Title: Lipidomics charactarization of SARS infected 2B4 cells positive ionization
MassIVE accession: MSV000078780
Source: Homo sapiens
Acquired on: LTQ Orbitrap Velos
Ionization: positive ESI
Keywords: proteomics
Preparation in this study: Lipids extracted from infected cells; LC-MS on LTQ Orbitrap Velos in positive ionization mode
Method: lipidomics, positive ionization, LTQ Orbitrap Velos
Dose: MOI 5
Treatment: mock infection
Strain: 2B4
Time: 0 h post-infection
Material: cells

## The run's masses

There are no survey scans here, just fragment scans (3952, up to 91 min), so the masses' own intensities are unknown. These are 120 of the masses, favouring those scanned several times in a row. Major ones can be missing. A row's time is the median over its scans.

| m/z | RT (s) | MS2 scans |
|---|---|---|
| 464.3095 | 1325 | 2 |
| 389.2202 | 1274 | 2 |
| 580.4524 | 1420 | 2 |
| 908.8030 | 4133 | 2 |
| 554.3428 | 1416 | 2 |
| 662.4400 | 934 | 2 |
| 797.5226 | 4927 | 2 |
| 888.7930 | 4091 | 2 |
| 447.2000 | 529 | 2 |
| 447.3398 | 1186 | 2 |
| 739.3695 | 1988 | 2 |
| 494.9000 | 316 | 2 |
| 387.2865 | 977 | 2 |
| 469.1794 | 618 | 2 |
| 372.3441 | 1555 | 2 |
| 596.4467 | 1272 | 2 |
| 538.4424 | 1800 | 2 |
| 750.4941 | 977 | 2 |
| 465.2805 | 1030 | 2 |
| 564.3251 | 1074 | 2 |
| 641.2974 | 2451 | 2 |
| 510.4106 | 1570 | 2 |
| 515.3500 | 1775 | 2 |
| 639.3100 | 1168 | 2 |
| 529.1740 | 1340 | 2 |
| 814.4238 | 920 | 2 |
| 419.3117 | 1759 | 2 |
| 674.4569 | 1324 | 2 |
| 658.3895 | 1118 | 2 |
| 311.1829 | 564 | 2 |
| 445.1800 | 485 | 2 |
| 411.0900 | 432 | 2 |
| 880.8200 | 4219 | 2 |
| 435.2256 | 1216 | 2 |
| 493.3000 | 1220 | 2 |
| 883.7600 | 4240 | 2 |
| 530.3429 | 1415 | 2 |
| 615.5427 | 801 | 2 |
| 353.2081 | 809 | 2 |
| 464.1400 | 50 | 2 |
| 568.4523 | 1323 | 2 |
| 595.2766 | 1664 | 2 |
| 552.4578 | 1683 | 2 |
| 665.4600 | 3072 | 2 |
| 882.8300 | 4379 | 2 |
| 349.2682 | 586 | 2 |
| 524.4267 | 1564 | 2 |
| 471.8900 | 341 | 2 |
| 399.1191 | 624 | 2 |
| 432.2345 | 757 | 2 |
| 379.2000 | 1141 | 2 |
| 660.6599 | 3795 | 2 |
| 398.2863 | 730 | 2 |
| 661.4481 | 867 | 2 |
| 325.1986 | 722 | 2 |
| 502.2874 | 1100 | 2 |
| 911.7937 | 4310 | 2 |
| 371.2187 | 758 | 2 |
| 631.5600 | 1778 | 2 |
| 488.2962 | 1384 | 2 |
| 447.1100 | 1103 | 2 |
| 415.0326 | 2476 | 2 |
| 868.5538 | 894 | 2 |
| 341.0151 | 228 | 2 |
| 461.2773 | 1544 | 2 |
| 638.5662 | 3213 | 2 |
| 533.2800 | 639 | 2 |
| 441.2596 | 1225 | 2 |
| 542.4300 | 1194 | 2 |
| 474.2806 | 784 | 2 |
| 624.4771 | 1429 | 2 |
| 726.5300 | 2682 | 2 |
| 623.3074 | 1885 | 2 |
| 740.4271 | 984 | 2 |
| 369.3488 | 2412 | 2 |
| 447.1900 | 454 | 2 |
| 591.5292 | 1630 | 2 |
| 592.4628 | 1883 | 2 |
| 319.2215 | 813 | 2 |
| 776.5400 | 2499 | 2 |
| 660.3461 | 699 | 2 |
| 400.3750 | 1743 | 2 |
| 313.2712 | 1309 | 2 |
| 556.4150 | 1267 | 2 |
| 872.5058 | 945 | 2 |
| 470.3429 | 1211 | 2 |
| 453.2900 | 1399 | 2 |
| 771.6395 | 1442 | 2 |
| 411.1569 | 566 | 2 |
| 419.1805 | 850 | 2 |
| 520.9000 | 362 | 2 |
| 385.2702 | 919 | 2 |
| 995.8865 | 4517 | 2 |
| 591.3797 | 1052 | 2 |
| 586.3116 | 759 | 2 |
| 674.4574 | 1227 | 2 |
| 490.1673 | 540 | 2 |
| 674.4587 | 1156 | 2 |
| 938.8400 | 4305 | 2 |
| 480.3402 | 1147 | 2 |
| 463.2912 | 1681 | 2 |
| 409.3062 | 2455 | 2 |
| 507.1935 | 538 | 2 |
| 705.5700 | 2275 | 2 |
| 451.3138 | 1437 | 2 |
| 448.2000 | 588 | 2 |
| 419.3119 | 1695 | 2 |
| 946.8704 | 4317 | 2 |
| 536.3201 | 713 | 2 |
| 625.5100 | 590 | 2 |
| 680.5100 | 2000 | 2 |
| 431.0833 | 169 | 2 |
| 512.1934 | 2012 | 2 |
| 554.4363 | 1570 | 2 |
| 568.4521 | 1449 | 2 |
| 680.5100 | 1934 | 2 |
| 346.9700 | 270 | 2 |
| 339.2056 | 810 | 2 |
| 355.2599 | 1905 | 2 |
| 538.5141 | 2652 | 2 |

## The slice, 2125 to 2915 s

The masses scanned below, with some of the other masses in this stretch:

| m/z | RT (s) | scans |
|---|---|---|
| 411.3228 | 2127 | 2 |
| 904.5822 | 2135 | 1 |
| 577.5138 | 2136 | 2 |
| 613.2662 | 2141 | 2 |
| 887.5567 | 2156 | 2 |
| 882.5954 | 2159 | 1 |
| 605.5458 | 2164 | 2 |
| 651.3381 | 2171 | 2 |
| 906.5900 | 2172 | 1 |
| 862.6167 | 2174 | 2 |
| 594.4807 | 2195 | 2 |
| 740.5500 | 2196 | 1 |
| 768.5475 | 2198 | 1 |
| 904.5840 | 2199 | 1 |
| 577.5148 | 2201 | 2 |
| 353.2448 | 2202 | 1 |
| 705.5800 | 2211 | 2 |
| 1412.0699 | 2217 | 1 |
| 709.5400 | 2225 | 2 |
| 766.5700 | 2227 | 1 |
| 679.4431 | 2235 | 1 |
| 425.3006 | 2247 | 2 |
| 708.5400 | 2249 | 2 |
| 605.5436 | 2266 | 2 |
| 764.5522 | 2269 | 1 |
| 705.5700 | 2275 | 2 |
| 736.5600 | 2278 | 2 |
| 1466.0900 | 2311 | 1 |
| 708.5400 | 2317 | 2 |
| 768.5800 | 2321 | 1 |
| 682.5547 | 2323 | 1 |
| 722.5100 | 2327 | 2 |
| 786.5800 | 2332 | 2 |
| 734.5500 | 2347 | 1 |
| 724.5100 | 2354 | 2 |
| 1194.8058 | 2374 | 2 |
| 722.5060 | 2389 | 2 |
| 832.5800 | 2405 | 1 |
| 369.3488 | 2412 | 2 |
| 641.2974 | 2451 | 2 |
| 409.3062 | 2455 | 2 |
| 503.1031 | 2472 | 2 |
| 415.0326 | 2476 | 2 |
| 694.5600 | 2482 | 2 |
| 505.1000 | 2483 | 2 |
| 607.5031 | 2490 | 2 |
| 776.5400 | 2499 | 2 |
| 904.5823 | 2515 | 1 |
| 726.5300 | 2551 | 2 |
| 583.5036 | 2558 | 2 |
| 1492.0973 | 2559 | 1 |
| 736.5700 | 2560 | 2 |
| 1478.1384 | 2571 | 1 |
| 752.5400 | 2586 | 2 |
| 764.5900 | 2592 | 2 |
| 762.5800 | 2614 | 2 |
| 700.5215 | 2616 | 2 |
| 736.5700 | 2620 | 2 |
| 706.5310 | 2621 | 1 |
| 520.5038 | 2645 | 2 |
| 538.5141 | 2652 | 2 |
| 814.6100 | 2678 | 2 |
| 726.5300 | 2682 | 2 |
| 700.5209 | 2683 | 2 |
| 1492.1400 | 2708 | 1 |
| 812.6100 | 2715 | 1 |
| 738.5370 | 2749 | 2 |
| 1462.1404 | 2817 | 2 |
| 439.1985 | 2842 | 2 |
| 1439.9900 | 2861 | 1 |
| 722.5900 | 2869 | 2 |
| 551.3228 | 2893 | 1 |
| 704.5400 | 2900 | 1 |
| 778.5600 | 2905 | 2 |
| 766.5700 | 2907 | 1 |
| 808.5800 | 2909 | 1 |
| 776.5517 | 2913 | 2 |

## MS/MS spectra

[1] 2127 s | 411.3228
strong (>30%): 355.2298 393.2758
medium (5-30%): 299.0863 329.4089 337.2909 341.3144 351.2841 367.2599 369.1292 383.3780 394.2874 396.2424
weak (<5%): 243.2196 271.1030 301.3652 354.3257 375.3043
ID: Best ion formula, uncertain: C28H43O2+. A better scan would help confirm this.

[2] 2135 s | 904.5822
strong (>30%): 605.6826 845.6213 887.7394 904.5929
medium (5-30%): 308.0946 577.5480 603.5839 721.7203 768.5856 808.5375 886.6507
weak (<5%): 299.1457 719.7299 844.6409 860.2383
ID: Best ion formula, uncertain: C47H87NO13P+.

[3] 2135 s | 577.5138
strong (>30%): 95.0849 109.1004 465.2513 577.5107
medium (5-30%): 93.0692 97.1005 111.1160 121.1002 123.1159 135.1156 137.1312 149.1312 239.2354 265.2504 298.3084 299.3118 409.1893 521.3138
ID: Best ion formula, uncertain: C37H69O4+.
Peak formulas, by exact mass: 577.5107 precursor; 265.2504 C18H33O+; 239.2354 C16H31O+; 149.1312 C11H17+; 137.1312 C10H17+; 135.1156 C10H15+; 123.1159 C9H15+; 121.1002 C9H13+; 111.1160 C8H15+; 109.1004 C8H13+; 97.1005 C7H13+; 95.0849 C7H11+; 93.0692 C7H9+

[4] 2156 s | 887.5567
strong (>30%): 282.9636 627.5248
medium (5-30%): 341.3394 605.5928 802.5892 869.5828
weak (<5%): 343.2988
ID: Probably PI 38:4, C47H83O13P, as [M+H]+.
Peak formulas, by exact mass: 343.2988 C24H39O+; 341.3394 C22H45O2+

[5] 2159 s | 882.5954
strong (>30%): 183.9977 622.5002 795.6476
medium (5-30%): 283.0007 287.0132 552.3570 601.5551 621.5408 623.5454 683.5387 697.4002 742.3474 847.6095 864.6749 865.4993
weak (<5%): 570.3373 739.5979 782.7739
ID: Best ion formula, uncertain: C52H85NO8P+. A better scan would help confirm this.

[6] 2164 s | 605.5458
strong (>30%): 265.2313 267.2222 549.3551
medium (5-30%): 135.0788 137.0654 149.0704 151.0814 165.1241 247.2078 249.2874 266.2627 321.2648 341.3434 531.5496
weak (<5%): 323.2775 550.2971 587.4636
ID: Ion formula C39H73O4+; adduct and structure open. A better scan would help confirm this.

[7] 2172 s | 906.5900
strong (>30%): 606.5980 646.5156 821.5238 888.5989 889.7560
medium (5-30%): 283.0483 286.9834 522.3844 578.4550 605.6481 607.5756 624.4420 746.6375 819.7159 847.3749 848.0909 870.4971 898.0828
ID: Best ion formula, uncertain: C47H87NO13P+. What was isolated is the M+2 isotope of that ion.

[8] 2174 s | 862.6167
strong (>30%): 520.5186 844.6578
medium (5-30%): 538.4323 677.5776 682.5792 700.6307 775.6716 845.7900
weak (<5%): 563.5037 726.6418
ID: Best ion formula, uncertain: C46H88NO13+. A better scan would help confirm this. Much of the strong signal is not assigned to this ion.

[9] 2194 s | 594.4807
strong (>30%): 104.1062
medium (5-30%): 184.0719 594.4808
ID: Ion formula C32H69NO6P+; adduct and structure open. Likely class: Glycerophospholipids.
Peak formulas, by exact mass: 594.4808 precursor; 184.0719 C5H15NO4P+; 104.1062 C5H14NO+

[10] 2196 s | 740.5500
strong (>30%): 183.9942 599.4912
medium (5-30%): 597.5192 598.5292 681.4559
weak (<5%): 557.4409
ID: Candidate ion formulas, none certain: C42H79NO7P+ 0.34. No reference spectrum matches.

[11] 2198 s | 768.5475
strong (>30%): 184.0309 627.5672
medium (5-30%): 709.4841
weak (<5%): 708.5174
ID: Best ion formula, uncertain: C43H79NO8P+. A better scan would help confirm this.

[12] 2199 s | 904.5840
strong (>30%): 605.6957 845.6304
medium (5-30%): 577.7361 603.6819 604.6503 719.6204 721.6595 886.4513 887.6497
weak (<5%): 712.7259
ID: Best ion formula, uncertain: C47H87NO13P+.

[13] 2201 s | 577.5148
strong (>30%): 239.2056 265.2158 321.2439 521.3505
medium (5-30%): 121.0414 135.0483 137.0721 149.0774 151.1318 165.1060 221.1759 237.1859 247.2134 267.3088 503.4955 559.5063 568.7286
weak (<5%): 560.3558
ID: Ion formula C37H69O4+; adduct and structure open. A better scan would help confirm this.

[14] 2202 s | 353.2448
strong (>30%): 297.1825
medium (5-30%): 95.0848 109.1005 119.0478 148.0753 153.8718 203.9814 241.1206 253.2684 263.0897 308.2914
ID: Ion formula C24H33O2+; adduct and structure open.
Peak formulas, by exact mass: 297.1825 C20H25O2+ (C4H8 lost); 241.1206 C16H17O2+; 119.0478 C8H7O+; 109.1005 C8H13+; 95.0848 C7H11+

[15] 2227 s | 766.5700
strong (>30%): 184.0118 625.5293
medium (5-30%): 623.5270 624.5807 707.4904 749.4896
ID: Best ion formula, uncertain: C44H81NO7P+. A better scan would help confirm this.
Peak formulas, by exact mass: 625.5293 C38H74O4P+

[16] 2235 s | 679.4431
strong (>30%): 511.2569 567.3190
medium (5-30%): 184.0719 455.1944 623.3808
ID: C42H64O5P+; most likely C42H63O5P as [M+H]+. No structure assigned. Likely class: Organic phosphoric acids and derivatives.
Peak formulas, by exact mass: 623.3808 C38H56O5P+ (C4H8 lost); 567.3190 C34H48O5P+; 511.2569 C30H40O5P+; 455.1944 C26H32O5P+

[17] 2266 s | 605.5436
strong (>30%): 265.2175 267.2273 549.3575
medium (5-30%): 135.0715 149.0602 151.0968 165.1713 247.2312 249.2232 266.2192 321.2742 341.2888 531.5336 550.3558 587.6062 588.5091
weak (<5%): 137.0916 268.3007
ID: Ion formula C39H73O4+; adduct and structure open. A better scan would help confirm this.

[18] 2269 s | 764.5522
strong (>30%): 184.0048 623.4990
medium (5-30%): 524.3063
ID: Best ion formula, uncertain: C44H79NO7P+. A better scan would help confirm this.

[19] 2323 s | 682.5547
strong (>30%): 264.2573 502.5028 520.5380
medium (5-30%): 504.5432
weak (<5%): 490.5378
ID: Likely inorganic or metal-containing ion.

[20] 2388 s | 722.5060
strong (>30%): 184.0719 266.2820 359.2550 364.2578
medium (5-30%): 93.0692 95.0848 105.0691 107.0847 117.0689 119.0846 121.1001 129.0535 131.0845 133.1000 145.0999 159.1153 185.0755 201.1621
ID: Ion formula C41H73NO7P+; adduct and structure open. Likely class: Glycerophospholipids.
Peak formulas, by exact mass: 364.2578 C18H39NO4P+; 359.2550 C23H35O3+; 266.2820 C18H36N+; 201.1621 C15H21+; 184.0719 C5H15NO4P+; 159.1153 C12H15+; 145.0999 C11H13+; 133.1000 C10H13+; 131.0845 C10H11+; 129.0535 C6H9O3+; 121.1001 C9H13+; 119.0846 C9H11+; 117.0689 C9H9+; 107.0847 C8H11+; 105.0691 C8H9+; 95.0848 C7H11+; 93.0692 C7H9+

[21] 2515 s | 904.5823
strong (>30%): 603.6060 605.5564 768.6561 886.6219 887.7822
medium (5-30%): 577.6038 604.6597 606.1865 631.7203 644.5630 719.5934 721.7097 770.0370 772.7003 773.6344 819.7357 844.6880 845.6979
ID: Best ion formula, uncertain: C47H87NO13P+. Much of the strong signal is not assigned to this ion.

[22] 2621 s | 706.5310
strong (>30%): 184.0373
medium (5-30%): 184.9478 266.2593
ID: Tentatively the lipid PC 30:0 (C38H76NO8P, [M+H]+).
Peak formulas, by exact mass: 184.9478 C2H2O8P+; 184.0373 C11H6NO2+

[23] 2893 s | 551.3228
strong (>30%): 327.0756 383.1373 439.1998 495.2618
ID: Tentatively bis(2,4-ditert-butylphenyl) phenyl phosphate, CC(C)(C)c1ccc(OP(=O)(Oc2ccccc2)Oc2ccc(C(C)(C)C)cc2C(C)(C)C)c(C(C)(C)C)c1 or a related isomer (C34H47O4P, [M+H]+). Likely class: Organic phosphoric acids and derivatives.
Candidates for C34H47O4P [M+H]+, with the chance of each: bis(2,4-ditert-butylphenyl) phenyl phosphate, CC(C)(C)c1ccc(OP(=O)(Oc2ccccc2)Oc2ccc(C(C)(C)C)cc2C(C)(C)C)c(C(C)(C)C)c1: 0.34; other: 0.66
Peak formulas, by exact mass: 495.2618 C30H40O4P+ (C4H8 lost); 439.1998 C26H32O4P+; 383.1373 C22H24O4P+; 327.0756 C18H16O4P+

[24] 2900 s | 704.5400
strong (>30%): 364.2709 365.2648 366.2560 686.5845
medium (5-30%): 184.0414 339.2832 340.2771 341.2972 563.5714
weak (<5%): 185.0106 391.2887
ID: Best ion formula, uncertain: C42H74NO7+. A better scan would help confirm this.

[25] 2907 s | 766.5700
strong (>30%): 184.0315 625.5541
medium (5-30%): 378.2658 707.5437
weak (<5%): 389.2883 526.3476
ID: Best ion formula, uncertain: C44H81NO7P+. A better scan would help confirm this.
Peak formulas, by exact mass: 625.5541 C42H73O3+

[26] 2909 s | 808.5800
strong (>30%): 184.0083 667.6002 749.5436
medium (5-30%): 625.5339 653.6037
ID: Best ion formula, uncertain: C46H83NO8P+.

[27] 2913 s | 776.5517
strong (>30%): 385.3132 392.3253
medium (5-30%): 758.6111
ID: Ion formula C45H79NO7P+; adduct and structure open. Likely class: Glycerophospholipids. A better scan would help confirm this.
Peak formulas, by exact mass: 392.3253 C21H47NO3P+

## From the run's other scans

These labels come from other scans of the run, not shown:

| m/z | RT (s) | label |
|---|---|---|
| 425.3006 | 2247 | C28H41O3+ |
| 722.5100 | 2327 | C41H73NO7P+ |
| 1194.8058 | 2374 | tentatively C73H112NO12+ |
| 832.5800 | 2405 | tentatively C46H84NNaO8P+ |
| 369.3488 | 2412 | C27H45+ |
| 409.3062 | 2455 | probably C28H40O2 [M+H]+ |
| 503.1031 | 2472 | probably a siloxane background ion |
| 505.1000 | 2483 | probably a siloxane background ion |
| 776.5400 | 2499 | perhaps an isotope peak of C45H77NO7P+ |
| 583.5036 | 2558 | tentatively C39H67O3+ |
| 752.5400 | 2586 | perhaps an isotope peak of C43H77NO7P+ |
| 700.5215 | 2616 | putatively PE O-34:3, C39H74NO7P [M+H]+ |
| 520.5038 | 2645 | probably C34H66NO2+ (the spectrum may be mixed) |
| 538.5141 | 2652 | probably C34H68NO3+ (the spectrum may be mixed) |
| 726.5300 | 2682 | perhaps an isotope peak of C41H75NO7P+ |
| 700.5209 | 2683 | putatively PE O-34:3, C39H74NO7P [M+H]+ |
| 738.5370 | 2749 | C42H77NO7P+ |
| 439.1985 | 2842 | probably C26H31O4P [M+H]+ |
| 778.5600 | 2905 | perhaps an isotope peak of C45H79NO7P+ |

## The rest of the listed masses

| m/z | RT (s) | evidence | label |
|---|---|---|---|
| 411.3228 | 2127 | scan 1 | tentatively C28H43O2+ |
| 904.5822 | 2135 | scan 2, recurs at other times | tentatively C47H87NO13P+ (perhaps background, or a peak's tail) |
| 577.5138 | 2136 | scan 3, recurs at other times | tentatively C37H69O4+ (perhaps background, or a peak's tail) |
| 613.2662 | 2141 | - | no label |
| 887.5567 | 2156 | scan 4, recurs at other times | likely PI 38:4, C47H83O13P [M+H]+ (perhaps background, or a peak's tail) |
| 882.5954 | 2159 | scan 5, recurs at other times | tentatively C52H85NO8P+ (perhaps background, or a peak's tail) |
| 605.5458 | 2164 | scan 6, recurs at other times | probably C39H73O4+ (perhaps background, or a peak's tail) |
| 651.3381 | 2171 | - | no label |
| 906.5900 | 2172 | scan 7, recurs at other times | perhaps an isotope peak of C47H87NO13P+ (perhaps background, or a peak's tail) |
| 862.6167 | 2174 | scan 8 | tentatively C46H88NO13+ (the spectrum may be mixed) |
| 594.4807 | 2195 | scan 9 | C32H69NO6P+ |
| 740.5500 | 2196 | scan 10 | no label |
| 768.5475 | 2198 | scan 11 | tentatively C43H79NO8P+ |
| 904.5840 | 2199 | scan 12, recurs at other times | tentatively C47H87NO13P+ (perhaps background, or a peak's tail) |
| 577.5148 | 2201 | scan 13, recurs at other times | probably C37H69O4+ (perhaps background, or a peak's tail) |
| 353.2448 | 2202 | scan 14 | C24H33O2+ |
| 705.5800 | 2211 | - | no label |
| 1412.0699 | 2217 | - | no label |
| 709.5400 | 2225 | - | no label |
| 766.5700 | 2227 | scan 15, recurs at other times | tentatively C44H81NO7P+ (perhaps background, or a peak's tail) |
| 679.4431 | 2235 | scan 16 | probably C42H63O5P [M+H]+ |
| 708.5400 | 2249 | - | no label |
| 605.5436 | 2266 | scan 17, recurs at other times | probably C39H73O4+ (perhaps background, or a peak's tail) |
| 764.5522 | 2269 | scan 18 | tentatively C44H79NO7P+ |
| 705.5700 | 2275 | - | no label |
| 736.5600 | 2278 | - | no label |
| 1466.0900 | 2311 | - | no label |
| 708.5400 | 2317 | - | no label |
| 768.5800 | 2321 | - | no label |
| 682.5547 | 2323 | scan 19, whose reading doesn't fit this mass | no label |
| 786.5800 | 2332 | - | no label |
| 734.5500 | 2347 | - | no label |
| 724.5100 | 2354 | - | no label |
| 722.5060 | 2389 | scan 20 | C41H73NO7P+ |
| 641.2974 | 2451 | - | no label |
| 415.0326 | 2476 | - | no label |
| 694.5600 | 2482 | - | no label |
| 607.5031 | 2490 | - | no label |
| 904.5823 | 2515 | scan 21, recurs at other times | tentatively C47H87NO13P+ (the spectrum may be mixed) (perhaps background, or a peak's tail) |
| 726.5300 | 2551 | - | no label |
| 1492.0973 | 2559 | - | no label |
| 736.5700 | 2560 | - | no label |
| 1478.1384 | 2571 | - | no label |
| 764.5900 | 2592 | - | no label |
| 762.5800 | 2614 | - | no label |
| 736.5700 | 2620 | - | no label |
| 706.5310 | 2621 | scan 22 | tentatively PC 30:0, C38H76NO8P [M+H]+ |
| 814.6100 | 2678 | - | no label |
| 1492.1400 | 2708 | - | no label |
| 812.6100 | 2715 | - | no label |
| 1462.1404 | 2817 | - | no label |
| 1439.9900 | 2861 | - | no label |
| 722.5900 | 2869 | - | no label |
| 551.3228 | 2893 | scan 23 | tentatively bis(2,4-ditert-butylphenyl) phenyl phosphate or an isomer, C34H47O4P [M+H]+, usually a lab contaminant |
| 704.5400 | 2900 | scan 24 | tentatively C42H74NO7+ |
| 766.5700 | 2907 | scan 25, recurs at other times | tentatively C44H81NO7P+ (perhaps background, or a peak's tail) |
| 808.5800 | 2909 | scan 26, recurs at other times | tentatively C46H83NO8P+ (perhaps background, or a peak's tail) |
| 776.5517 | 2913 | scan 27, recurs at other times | probably C45H79NO7P+ (perhaps background, or a peak's tail) |